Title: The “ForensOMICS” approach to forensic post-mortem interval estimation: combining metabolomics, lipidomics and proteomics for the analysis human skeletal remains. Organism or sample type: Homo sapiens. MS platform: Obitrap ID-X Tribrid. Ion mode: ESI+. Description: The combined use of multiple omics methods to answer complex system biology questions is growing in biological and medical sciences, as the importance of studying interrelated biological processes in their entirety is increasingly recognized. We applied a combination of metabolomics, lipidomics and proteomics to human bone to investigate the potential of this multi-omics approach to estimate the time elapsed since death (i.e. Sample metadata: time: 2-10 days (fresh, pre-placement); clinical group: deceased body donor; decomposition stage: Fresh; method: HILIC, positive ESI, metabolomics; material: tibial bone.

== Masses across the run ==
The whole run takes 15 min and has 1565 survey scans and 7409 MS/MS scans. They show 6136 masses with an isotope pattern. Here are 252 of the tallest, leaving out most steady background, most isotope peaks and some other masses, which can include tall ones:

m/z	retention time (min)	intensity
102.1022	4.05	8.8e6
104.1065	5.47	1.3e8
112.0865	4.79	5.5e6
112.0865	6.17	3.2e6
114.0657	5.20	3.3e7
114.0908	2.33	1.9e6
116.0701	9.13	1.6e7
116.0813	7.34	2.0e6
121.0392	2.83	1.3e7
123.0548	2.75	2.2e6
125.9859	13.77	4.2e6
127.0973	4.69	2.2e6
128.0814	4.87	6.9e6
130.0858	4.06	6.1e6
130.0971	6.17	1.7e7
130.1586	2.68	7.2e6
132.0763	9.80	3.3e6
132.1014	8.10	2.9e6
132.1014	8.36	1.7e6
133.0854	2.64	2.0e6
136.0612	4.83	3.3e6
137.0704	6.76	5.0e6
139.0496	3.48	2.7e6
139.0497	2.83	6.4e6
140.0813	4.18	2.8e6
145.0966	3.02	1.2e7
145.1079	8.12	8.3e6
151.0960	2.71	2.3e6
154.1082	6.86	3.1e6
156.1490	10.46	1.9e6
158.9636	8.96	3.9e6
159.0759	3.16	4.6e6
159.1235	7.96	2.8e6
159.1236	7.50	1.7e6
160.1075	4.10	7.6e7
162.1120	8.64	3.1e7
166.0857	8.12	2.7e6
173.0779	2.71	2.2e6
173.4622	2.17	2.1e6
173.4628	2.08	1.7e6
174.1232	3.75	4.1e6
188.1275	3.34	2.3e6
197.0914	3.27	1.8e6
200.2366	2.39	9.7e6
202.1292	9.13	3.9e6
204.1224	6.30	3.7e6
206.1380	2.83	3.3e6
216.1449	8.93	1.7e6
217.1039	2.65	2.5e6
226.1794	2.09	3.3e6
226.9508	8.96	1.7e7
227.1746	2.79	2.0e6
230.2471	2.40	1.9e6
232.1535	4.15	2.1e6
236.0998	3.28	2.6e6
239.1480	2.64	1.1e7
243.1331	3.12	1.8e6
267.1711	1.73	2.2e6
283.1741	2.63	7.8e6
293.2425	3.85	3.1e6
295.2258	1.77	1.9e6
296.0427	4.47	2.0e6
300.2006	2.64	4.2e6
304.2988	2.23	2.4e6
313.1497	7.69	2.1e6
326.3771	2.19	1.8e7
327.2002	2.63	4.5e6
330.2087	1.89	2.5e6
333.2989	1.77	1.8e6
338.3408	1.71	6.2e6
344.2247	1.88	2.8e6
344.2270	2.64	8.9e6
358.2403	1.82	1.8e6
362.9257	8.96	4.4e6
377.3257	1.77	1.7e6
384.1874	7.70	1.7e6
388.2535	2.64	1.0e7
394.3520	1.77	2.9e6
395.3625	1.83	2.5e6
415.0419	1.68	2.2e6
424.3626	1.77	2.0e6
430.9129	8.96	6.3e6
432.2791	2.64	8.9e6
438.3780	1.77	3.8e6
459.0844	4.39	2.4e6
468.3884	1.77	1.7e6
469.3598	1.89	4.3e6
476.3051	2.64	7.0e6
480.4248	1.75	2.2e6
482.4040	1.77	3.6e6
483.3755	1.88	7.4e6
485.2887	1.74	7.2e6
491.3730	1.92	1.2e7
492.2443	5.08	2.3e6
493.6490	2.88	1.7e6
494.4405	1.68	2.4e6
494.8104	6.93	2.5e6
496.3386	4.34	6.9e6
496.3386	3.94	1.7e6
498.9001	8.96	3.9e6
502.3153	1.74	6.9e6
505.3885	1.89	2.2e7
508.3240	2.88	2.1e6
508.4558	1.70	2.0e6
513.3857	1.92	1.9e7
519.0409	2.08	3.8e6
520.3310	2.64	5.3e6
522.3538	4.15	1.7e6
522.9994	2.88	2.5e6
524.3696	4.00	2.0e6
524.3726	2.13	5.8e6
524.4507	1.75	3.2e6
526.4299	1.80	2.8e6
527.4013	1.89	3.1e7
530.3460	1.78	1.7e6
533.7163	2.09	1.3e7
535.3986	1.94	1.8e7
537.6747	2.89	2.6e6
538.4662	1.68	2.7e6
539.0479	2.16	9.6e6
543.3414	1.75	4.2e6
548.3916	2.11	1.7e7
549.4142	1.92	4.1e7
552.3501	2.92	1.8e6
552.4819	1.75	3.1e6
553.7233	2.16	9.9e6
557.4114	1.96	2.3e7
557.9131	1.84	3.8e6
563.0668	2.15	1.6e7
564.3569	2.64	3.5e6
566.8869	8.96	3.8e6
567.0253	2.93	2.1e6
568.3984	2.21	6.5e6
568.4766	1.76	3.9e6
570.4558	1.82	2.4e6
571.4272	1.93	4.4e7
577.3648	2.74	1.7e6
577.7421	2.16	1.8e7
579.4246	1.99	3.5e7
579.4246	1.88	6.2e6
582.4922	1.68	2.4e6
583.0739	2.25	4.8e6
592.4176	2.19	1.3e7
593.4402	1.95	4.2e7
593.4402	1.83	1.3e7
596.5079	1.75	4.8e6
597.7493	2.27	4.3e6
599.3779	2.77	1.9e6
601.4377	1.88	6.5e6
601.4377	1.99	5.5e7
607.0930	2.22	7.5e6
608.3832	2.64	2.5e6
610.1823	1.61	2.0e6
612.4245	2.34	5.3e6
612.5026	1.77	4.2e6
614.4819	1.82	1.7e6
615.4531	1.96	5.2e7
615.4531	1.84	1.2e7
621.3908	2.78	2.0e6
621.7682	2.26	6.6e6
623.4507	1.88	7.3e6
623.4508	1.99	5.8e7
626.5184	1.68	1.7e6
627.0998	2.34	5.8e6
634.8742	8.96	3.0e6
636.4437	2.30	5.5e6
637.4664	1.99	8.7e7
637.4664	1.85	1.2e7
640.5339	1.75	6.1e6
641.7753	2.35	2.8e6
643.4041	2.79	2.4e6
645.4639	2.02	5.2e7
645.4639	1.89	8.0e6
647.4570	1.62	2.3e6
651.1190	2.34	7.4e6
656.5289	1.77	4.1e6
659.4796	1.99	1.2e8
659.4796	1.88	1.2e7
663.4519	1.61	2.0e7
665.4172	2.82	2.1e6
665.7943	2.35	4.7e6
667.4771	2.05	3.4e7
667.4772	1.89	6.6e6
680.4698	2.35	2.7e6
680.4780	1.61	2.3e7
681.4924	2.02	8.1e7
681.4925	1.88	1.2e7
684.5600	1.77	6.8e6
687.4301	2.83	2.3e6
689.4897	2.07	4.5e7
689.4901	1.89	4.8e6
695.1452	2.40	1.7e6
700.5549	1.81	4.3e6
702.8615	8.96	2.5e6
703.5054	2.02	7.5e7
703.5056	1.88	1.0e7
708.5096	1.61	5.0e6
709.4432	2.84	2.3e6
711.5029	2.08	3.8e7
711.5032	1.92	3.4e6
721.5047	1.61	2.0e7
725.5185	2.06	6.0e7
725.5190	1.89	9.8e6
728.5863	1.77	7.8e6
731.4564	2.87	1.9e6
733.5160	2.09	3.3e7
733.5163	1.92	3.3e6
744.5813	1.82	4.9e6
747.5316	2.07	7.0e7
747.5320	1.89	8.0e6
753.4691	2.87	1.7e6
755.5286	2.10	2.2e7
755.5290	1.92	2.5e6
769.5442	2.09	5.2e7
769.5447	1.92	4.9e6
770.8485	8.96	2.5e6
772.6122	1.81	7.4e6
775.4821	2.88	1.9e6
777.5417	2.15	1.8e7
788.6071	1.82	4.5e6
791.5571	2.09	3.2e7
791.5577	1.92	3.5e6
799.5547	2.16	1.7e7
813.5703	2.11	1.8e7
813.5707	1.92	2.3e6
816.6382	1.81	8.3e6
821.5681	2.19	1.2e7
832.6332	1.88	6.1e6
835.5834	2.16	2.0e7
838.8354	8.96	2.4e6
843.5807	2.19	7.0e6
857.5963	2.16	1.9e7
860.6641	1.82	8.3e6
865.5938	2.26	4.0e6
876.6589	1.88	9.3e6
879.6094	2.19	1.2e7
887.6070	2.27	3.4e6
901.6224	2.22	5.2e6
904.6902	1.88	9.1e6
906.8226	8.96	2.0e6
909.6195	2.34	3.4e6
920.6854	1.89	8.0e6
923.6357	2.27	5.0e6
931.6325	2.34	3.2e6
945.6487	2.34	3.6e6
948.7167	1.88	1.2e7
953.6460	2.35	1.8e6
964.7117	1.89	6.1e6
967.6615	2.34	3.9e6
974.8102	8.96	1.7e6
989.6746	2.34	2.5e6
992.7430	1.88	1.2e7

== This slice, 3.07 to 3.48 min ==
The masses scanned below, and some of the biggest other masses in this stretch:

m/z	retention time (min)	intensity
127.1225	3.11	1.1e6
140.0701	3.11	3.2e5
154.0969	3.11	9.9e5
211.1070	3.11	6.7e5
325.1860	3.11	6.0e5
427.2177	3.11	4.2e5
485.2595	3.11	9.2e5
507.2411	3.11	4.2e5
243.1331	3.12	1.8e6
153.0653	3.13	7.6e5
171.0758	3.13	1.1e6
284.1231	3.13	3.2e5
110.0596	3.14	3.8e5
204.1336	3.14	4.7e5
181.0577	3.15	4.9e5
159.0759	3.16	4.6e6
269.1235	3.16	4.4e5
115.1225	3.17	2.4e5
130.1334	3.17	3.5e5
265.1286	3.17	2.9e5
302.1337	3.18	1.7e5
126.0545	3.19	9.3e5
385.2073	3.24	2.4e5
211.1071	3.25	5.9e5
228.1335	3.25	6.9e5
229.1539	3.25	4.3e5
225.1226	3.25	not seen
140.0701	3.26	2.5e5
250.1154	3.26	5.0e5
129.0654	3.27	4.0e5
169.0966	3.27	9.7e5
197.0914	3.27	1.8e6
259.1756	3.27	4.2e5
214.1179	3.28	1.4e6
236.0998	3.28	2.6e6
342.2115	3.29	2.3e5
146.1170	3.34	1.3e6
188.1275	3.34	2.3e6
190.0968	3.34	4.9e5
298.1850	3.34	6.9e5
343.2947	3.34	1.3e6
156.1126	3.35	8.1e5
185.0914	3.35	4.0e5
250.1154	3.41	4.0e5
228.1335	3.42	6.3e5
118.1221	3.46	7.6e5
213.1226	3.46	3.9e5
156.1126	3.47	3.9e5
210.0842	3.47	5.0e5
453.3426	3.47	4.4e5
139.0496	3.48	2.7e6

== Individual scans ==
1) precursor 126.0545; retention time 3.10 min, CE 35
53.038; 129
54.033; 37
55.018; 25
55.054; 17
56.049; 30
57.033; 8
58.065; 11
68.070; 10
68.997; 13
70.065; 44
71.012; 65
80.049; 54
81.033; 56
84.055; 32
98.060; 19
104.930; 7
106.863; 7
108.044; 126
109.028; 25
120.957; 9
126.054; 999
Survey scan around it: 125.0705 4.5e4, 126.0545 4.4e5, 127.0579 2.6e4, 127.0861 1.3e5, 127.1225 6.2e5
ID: Composition C6H8NO2+; not identified further. Possibly formed in the source.
Fragment ions: m/z 53.038 C4H5+ loss of C2H3NO2; m/z 54.033 C3H4N+ loss of C3H4O2; m/z 55.018 C3H3O+ loss of C3H5NO; m/z 55.054 C4H7+ loss of C2HNO2; m/z 56.049 C3H6N+ loss of C3H2O2; m/z 57.033 C3H5O+ loss of C3H3NO; m/z 68.997 C3HO2+ loss of C3H7N; m/z 70.065 C4H8N+ loss of C2O2; m/z 71.012 C3H3O2+ loss of C3H5N; m/z 80.049 C5H6N+ loss of CH2O2; m/z 81.033 C5H5O+ loss of CH3NO; m/z 98.060 C5H8NO+ loss of CO; m/z 108.044 C6H6NO+ loss of H2O; m/z 109.028 C6H5O2+ loss of NH3; m/z 126.054 C6H8NO2+ precursor

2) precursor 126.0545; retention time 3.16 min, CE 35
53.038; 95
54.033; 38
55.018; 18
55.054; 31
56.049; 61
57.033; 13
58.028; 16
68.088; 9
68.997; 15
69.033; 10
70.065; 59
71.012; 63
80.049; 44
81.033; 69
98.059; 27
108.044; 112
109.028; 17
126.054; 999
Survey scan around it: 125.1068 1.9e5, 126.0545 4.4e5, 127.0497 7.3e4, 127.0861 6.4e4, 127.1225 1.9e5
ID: Composition C6H8NO2+; not identified further. Possibly formed in the source.
Fragment ions: m/z 53.038 C4H5+ loss of C2H3NO2; m/z 54.033 C3H4N+ loss of C3H4O2; m/z 55.018 C3H3O+ loss of C3H5NO; m/z 55.054 C4H7+ loss of C2HNO2; m/z 56.049 C3H6N+ loss of C3H2O2; m/z 57.033 C3H5O+ loss of C3H3NO; m/z 58.028 C2H4NO+ loss of C4H4O; m/z 68.997 C3HO2+ loss of C3H7N; m/z 69.033 C4H5O+ loss of C2H3NO; m/z 70.065 C4H8N+ loss of C2O2; m/z 71.012 C3H3O2+ loss of C3H5N; m/z 80.049 C5H6N+ loss of CH2O2; m/z 81.033 C5H5O+ loss of CH3NO; m/z 98.059 C5H8NO+ loss of CO; m/z 108.044 C6H6NO+ loss of H2O; m/z 109.028 C6H5O2+ loss of NH3; m/z 126.054 C6H8NO2+ precursor

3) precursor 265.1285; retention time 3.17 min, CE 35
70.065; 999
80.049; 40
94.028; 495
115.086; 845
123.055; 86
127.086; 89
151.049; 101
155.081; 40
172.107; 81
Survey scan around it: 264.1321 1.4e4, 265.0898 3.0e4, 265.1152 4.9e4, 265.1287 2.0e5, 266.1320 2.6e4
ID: Ion C12H17N4O3+, likely [M+H]+ of C12H16N4O3; structure open.
Fragment ions: m/z 70.065 C4H8N+; m/z 80.049 C5H6N+; m/z 94.028 C5H4NO+; m/z 115.086 C5H11N2O+; m/z 123.055 C6H7N2O+; m/z 127.086 C6H11N2O+; m/z 151.049 C7H7N2O2+; m/z 155.081 C7H11N2O2+; m/z 172.107 C7H14N3O2+ loss of C5H3NO

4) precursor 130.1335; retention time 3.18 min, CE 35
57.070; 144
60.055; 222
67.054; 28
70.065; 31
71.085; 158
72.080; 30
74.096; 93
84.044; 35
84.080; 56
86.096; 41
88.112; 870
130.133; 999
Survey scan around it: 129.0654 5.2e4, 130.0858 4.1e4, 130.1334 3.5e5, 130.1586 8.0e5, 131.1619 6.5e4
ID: Ion C6H16N3+, likely [M+H]+ of C6H15N3; structure open. Likely class: Organonitrogen compounds.
Candidates for C6H15N3 [M+H]+, with the chance of each: 2-pentylguanidine, CCCCCN=C(N)N: 0.06; 2-(3-methylbutyl)guanidine, CC(C)CCN=C(N)N: 0.05; other: 0.89
Fragment ions: m/z 57.070 C4H9+ loss of C2H7N3; m/z 71.085 C5H11+ loss of CH5N3; m/z 74.096 C4H12N+ loss of C2H4N2; m/z 84.080 C5H10N+ loss of CH6N2; m/z 86.096 C5H12N+ loss of CH4N2; m/z 88.112 C5H14N+ loss of CH2N2; m/z 130.133 C6H16N3+ precursor

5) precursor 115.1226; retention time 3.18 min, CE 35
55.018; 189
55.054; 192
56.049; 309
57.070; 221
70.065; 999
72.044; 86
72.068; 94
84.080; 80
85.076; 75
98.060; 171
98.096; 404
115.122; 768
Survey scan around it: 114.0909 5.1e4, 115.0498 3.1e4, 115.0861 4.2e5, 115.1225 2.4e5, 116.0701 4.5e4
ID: Ion C6H15N2+, likely [M+H]+ of C6H14N2; structure open. Likely class: Organonitrogen compounds.
Candidates for C6H14N2 [M+H]+, with the chance of each: hexan-2-ylidenehydrazine, CCCCC(C)=NN: 0.11; other: 0.89
Fragment ions: m/z 55.054 C4H7+ loss of C2H8N2; m/z 56.049 C3H6N+ loss of C3H9N; m/z 57.070 C4H9+ loss of C2H6N2; m/z 70.065 C4H8N+ loss of C2H7N; m/z 84.080 C5H10N+ loss of CH5N; m/z 85.076 C4H9N2+ loss of C2H6; m/z 98.096 C6H12N+ loss of NH3; m/z 115.122 C6H15N2+ precursor

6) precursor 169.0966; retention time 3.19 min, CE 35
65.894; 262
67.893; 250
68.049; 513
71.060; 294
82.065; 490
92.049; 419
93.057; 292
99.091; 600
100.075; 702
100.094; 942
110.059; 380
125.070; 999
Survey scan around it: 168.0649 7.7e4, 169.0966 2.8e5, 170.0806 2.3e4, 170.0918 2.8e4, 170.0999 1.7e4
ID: Composition C8H13N2O2+; not identified further.
Fragment ions: m/z 68.049 C4H6N+; m/z 71.060 C3H7N2+ loss of C5H6O2; m/z 82.065 C5H8N+ loss of C3H5NO2; m/z 92.049 C6H6N+ loss of C2H7NO2; m/z 93.057 C6H7N+•; m/z 99.091 C5H11N2+ loss of C3H2O2; m/z 100.075 C5H10NO+ loss of C3H3NO; m/z 110.059 C6H8NO+ loss of C2H5NO; m/z 125.070 C6H9N2O+ loss of C2H4O

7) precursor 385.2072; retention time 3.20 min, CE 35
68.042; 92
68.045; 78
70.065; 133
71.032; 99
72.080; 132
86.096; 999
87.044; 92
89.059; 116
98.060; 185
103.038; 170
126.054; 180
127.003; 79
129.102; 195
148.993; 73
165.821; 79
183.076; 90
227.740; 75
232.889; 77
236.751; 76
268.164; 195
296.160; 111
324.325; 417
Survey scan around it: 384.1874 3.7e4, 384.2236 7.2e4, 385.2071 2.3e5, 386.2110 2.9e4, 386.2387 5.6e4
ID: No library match. Formula: undetermined.

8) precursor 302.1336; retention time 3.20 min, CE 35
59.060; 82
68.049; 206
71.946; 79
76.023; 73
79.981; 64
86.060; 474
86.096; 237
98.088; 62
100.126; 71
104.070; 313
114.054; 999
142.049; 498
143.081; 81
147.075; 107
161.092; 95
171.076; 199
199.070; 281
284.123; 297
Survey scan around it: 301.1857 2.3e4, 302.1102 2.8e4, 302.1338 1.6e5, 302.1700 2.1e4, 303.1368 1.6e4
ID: Ion C12H20N3O6+, likely [M+H]+ of C12H19N3O6; structure open.
Fragment ions: m/z 59.060 C2H7N2+; m/z 68.049 C4H6N+; m/z 86.060 C4H8NO+; m/z 86.096 C5H12N+; m/z 104.070 C4H10NO2+; m/z 114.054 C5H8NO2+; m/z 142.049 C6H8NO3+; m/z 143.081 C6H11N2O2+; m/z 147.075 C5H11N2O3+; m/z 161.092 C6H13N2O3+; m/z 171.076 C7H11N2O3+; m/z 199.070 C8H11N2O4+; m/z 284.123 C12H18N3O5+ loss of H2O

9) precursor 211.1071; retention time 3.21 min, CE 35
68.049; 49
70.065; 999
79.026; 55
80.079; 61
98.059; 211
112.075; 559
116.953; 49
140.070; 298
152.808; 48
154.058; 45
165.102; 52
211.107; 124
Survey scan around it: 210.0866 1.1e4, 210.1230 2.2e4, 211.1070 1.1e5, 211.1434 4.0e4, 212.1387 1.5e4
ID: Composition C10H15N2O3+; not identified further. Likely class: Carboxylic acids and derivatives.
Candidates for C10H16N2O4 [M+H-H2O]+, with the chance of each: CC(=O)N1CCCC1C(=O)NC(C)C(=O)O (in silico): 0.15; other: 0.85
Fragment ions: m/z 68.049 C4H6N+; m/z 70.065 C4H8N+; m/z 98.059 C5H8NO+; m/z 112.075 C6H10NO+ loss of C4H5NO2; m/z 140.070 C7H10NO2+ loss of C3H5NO; m/z 165.102 C9H13N2O+ loss of CH2O2; m/z 211.107 C10H15N2O3+ precursor

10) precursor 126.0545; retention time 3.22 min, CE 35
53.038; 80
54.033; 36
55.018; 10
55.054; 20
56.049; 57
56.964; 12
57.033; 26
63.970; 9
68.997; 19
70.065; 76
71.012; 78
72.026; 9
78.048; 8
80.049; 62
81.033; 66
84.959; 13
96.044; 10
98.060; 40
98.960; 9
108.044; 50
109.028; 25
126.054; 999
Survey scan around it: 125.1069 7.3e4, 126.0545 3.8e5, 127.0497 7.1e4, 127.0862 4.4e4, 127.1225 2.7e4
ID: Composition C6H8NO2+; not identified further.
Fragment ions: m/z 53.038 C4H5+ loss of C2H3NO2; m/z 54.033 C3H4N+ loss of C3H4O2; m/z 55.018 C3H3O+ loss of C3H5NO; m/z 55.054 C4H7+ loss of C2HNO2; m/z 56.049 C3H6N+ loss of C3H2O2; m/z 57.033 C3H5O+ loss of C3H3NO; m/z 68.997 C3HO2+ loss of C3H7N; m/z 70.065 C4H8N+ loss of C2O2; m/z 71.012 C3H3O2+ loss of C3H5N; m/z 80.049 C5H6N+ loss of CH2O2; m/z 81.033 C5H5O+ loss of CH3NO; m/z 96.044 C5H6NO+ loss of CH2O; m/z 98.060 C5H8NO+ loss of CO; m/z 108.044 C6H6NO+ loss of H2O; m/z 109.028 C6H5O2+ loss of NH3; m/z 126.054 C6H8NO2+ precursor

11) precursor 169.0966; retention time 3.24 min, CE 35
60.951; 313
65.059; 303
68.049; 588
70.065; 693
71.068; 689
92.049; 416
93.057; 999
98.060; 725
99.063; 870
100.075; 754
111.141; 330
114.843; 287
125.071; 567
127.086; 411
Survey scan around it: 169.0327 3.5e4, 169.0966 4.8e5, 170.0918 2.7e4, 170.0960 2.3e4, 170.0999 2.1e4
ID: Best ion formula, uncertain: C8H13N2O2+.
Candidates for C8H12N2O2 [M+H]+, with the chance of each: Cyclo(-Ala-Pro), CC1N=C(O)C2CCCN2C1=O: 0.11; CCN1C(=O)CN2C(=O)CCC12: 0.07; other: 0.82
Fragment ions: m/z 68.049 C4H6N+; m/z 70.065 C4H8N+ loss of C4H5NO2; m/z 92.049 C6H6N+ loss of C2H7NO2; m/z 93.057 C6H7N+•; m/z 98.060 C5H8NO+ loss of C3H5NO; m/z 100.075 C5H10NO+ loss of C3H3NO; m/z 125.071 C6H9N2O+ loss of C2H4O; m/z 127.086 C6H11N2O+ loss of C2H2O

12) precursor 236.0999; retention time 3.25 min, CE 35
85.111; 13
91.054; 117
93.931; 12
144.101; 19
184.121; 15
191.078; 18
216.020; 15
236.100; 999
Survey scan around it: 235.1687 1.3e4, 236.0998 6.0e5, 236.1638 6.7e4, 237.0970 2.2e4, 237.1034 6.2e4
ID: Best ion formula, uncertain: C9H15N3NaO3+. This scan alone may not settle the call.
Fragment ions: m/z 91.054 C7H7+; m/z 144.101 C7H14NO2+ loss of C2HN2NaO; m/z 191.078 C8H12N2NaO2+ loss of CH3NO; m/z 236.100 C9H15N3NaO3+ precursor

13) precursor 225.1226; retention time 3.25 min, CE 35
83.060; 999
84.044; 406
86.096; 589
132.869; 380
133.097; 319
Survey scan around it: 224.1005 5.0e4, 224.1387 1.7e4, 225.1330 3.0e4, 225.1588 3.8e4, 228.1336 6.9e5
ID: Ion C11H17N2O3+, likely [M+H]+ of C11H16N2O3; structure open.
Candidates for C11H18N2O4 [M+H-H2O]+, with the chance of each: Pyroglutamylleucine, CC(C)CC(NC(=O)C1CCC(=O)N1)C(=O)O: 0.14; other: 0.86
Fragment ions: m/z 83.060 C4H7N2+; m/z 84.044 C4H6NO+; m/z 86.096 C5H12N+; m/z 133.097 C5H13N2O2+ loss of C6H4O

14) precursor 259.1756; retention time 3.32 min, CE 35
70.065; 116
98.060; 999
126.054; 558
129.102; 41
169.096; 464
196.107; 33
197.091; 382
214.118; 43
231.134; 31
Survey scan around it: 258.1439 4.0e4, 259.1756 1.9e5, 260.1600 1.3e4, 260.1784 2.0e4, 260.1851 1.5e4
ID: Best ion formula, uncertain: C11H23N4O3+.
Fragment ions: m/z 70.065 C4H8N+; m/z 98.060 C5H8NO+; m/z 126.054 C6H8NO2+; m/z 129.102 C6H13N2O+; m/z 169.096 C8H13N2O2+ loss of C3H10N2O; m/z 214.118 C9H16N3O3+ loss of C2H7N

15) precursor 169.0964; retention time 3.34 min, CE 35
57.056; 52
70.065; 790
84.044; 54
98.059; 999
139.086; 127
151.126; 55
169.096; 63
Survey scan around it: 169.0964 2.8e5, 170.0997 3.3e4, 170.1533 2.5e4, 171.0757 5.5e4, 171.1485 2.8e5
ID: Ion C8H13N2O2+, likely [M+H]+ of C8H12N2O2; structure open.
Fragment ions: m/z 70.065 C4H8N+ loss of C4H5NO2; m/z 84.044 C4H6NO+ loss of C4H7NO; m/z 98.059 C5H8NO+ loss of C3H5NO; m/z 139.086 C7H11N2O+ loss of CH2O; m/z 169.096 C8H13N2O2+ precursor

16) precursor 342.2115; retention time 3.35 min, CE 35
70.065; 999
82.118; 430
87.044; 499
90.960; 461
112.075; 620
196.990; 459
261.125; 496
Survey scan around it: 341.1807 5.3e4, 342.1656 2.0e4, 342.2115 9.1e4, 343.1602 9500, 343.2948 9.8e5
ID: Best ion formula, uncertain: C14H32NO8+. This scan alone may not settle the call.
Fragment ions: m/z 87.044 C4H7O2+

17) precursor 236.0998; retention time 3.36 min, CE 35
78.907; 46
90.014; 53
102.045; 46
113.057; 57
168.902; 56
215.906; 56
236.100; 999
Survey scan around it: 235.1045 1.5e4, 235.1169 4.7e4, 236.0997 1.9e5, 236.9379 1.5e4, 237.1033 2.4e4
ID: Composition C9H15N3NaO3+; not identified further. Another ion of the same compound would help confirm this.

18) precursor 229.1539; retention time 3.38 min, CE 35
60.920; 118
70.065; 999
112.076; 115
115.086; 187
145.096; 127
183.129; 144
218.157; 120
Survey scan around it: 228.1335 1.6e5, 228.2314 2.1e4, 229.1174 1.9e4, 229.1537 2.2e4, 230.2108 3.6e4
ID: Best ion formula, uncertain: C11H21N2O3+. The spectrum may be mixed.
Fragment ions: m/z 70.065 C4H8N+; m/z 112.076 C6H10NO+; m/z 115.086 C5H11N2O+; m/z 145.096 C6H13N2O2+ loss of C5H8O

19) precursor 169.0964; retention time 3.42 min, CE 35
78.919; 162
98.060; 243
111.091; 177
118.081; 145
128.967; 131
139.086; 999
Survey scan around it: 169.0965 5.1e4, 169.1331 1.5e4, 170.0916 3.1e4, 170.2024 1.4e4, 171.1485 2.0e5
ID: Ion C8H13N2O2+, likely [M+H]+ of C8H12N2O2; structure open.
Fragment ions: m/z 98.060 C5H8NO+ loss of C3H5NO; m/z 111.091 C6H11N2+ loss of C2H2O2; m/z 139.086 C7H11N2O+ loss of CH2O

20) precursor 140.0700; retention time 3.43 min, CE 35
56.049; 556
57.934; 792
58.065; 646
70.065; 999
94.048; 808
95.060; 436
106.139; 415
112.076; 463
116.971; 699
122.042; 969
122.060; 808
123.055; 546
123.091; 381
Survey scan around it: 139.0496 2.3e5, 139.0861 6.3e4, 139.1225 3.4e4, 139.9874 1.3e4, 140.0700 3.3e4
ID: This mass peaks at the same time as that of scan 9, which has this ion among its fragments, so it may be a piece formed before the scan. Going by this scan only: Composition C7H10NO2+; not identified further. Possibly formed in the source. Much of the strong signal is not assigned to this ion. The spectrum may be mixed.

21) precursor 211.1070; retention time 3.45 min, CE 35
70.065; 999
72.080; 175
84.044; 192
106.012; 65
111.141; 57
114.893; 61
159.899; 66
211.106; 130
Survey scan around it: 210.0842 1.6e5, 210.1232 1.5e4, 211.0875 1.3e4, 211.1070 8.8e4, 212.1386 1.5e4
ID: Best ion formula, uncertain: C10H15N2O3+.
Candidates for C10H14N2O3 [M+H]+, with the chance of each: Cyclic-Pro-hyp, O=C1C2CC(O)CN2C(=O)C2CCCN12: 0.11; other: 0.89
Fragment ions: m/z 70.065 C4H8N+; m/z 72.080 C4H10N+; m/z 84.044 C4H6NO+; m/z 211.106 C10H15N2O3+ precursor

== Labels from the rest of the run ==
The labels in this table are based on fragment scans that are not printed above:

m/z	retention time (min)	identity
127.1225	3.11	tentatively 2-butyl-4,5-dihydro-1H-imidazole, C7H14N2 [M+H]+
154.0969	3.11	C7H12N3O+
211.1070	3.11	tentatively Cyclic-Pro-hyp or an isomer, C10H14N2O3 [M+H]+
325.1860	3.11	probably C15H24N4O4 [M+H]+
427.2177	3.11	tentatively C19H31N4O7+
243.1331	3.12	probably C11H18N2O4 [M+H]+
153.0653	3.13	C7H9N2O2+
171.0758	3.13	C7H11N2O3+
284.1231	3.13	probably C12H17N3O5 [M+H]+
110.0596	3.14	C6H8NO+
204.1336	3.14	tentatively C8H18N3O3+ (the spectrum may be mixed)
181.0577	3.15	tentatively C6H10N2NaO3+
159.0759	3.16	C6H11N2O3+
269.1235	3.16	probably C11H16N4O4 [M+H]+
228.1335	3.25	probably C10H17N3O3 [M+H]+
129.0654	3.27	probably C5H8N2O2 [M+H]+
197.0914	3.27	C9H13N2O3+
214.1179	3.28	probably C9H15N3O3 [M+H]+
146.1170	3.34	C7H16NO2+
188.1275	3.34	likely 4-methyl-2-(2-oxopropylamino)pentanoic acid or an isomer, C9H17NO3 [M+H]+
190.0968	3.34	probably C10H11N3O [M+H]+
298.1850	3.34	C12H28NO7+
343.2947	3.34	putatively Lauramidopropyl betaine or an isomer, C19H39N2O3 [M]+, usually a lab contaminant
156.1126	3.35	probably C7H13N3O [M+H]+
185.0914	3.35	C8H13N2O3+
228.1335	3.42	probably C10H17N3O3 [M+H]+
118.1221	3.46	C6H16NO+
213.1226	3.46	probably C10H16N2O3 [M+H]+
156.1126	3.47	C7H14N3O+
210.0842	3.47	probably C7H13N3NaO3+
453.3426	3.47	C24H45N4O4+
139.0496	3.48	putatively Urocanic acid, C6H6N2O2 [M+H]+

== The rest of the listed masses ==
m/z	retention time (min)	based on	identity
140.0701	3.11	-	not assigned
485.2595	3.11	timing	probably [2M+H]+ of the molecule that gives 243.1331 (C11H18N2O4)
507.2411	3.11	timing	probably [2M+Na]+ of the molecule that gives 243.1331 (C11H18N2O4)
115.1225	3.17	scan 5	probably C6H14N2 [M+H]+
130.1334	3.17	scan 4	probably C6H15N3 [M+H]+
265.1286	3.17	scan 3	probably C12H16N4O3 [M+H]+
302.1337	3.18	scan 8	probably C12H19N3O6 [M+H]+
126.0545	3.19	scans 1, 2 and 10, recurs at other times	C6H8NO2+ (perhaps background, or a peak's tail)
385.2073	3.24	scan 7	not assigned
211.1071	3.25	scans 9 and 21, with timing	probably [M+H-NH3]+ of the molecule that gives 228.1335 (C10H17N3O3)
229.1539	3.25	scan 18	tentatively C11H21N2O3+ (the spectrum may be mixed)
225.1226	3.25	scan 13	probably C11H16N2O3 [M+H]+ (not in the survey scan, so doubtful)
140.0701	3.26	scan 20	probably C7H10NO2+ (the spectrum may be mixed)
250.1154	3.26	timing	probably [M+Na]+ of the molecule that gives 228.1335 (C10H17N3O3)
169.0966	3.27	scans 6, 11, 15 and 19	probably C8H12N2O2 [M+H]+
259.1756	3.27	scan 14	tentatively C11H23N4O3+
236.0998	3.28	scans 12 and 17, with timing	probably [M+Na]+ of the molecule that gives 214.1179 (C9H15N3O3)
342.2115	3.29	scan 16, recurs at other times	tentatively C14H32NO8+ (perhaps background, or a peak's tail)
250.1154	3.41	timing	probably [M+Na]+ of the molecule that gives 228.1335 (C10H17N3O3)

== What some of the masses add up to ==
- At 3.12 min, 3 masses probably come from one molecule, C11H18N2O4: 243.1331 [M+H]+, 485.2595 [2M+H]+ and 507.2411 [2M+Na]+.
- At 3.25 min, 3 masses probably come from one molecule, C10H17N3O3: 228.1335 [M+H]+, 250.1154 [M+Na]+ and 211.1071 [M+H-NH3]+.
- At 3.28 min, 2 masses probably come from one molecule, C9H15N3O3: 214.1179 [M+H]+ and 236.0998 [M+Na]+.
- At 3.42 min, 2 masses probably come from one molecule, C10H17N3O3: 228.1335 [M+H]+ and 250.1154 [M+Na]+.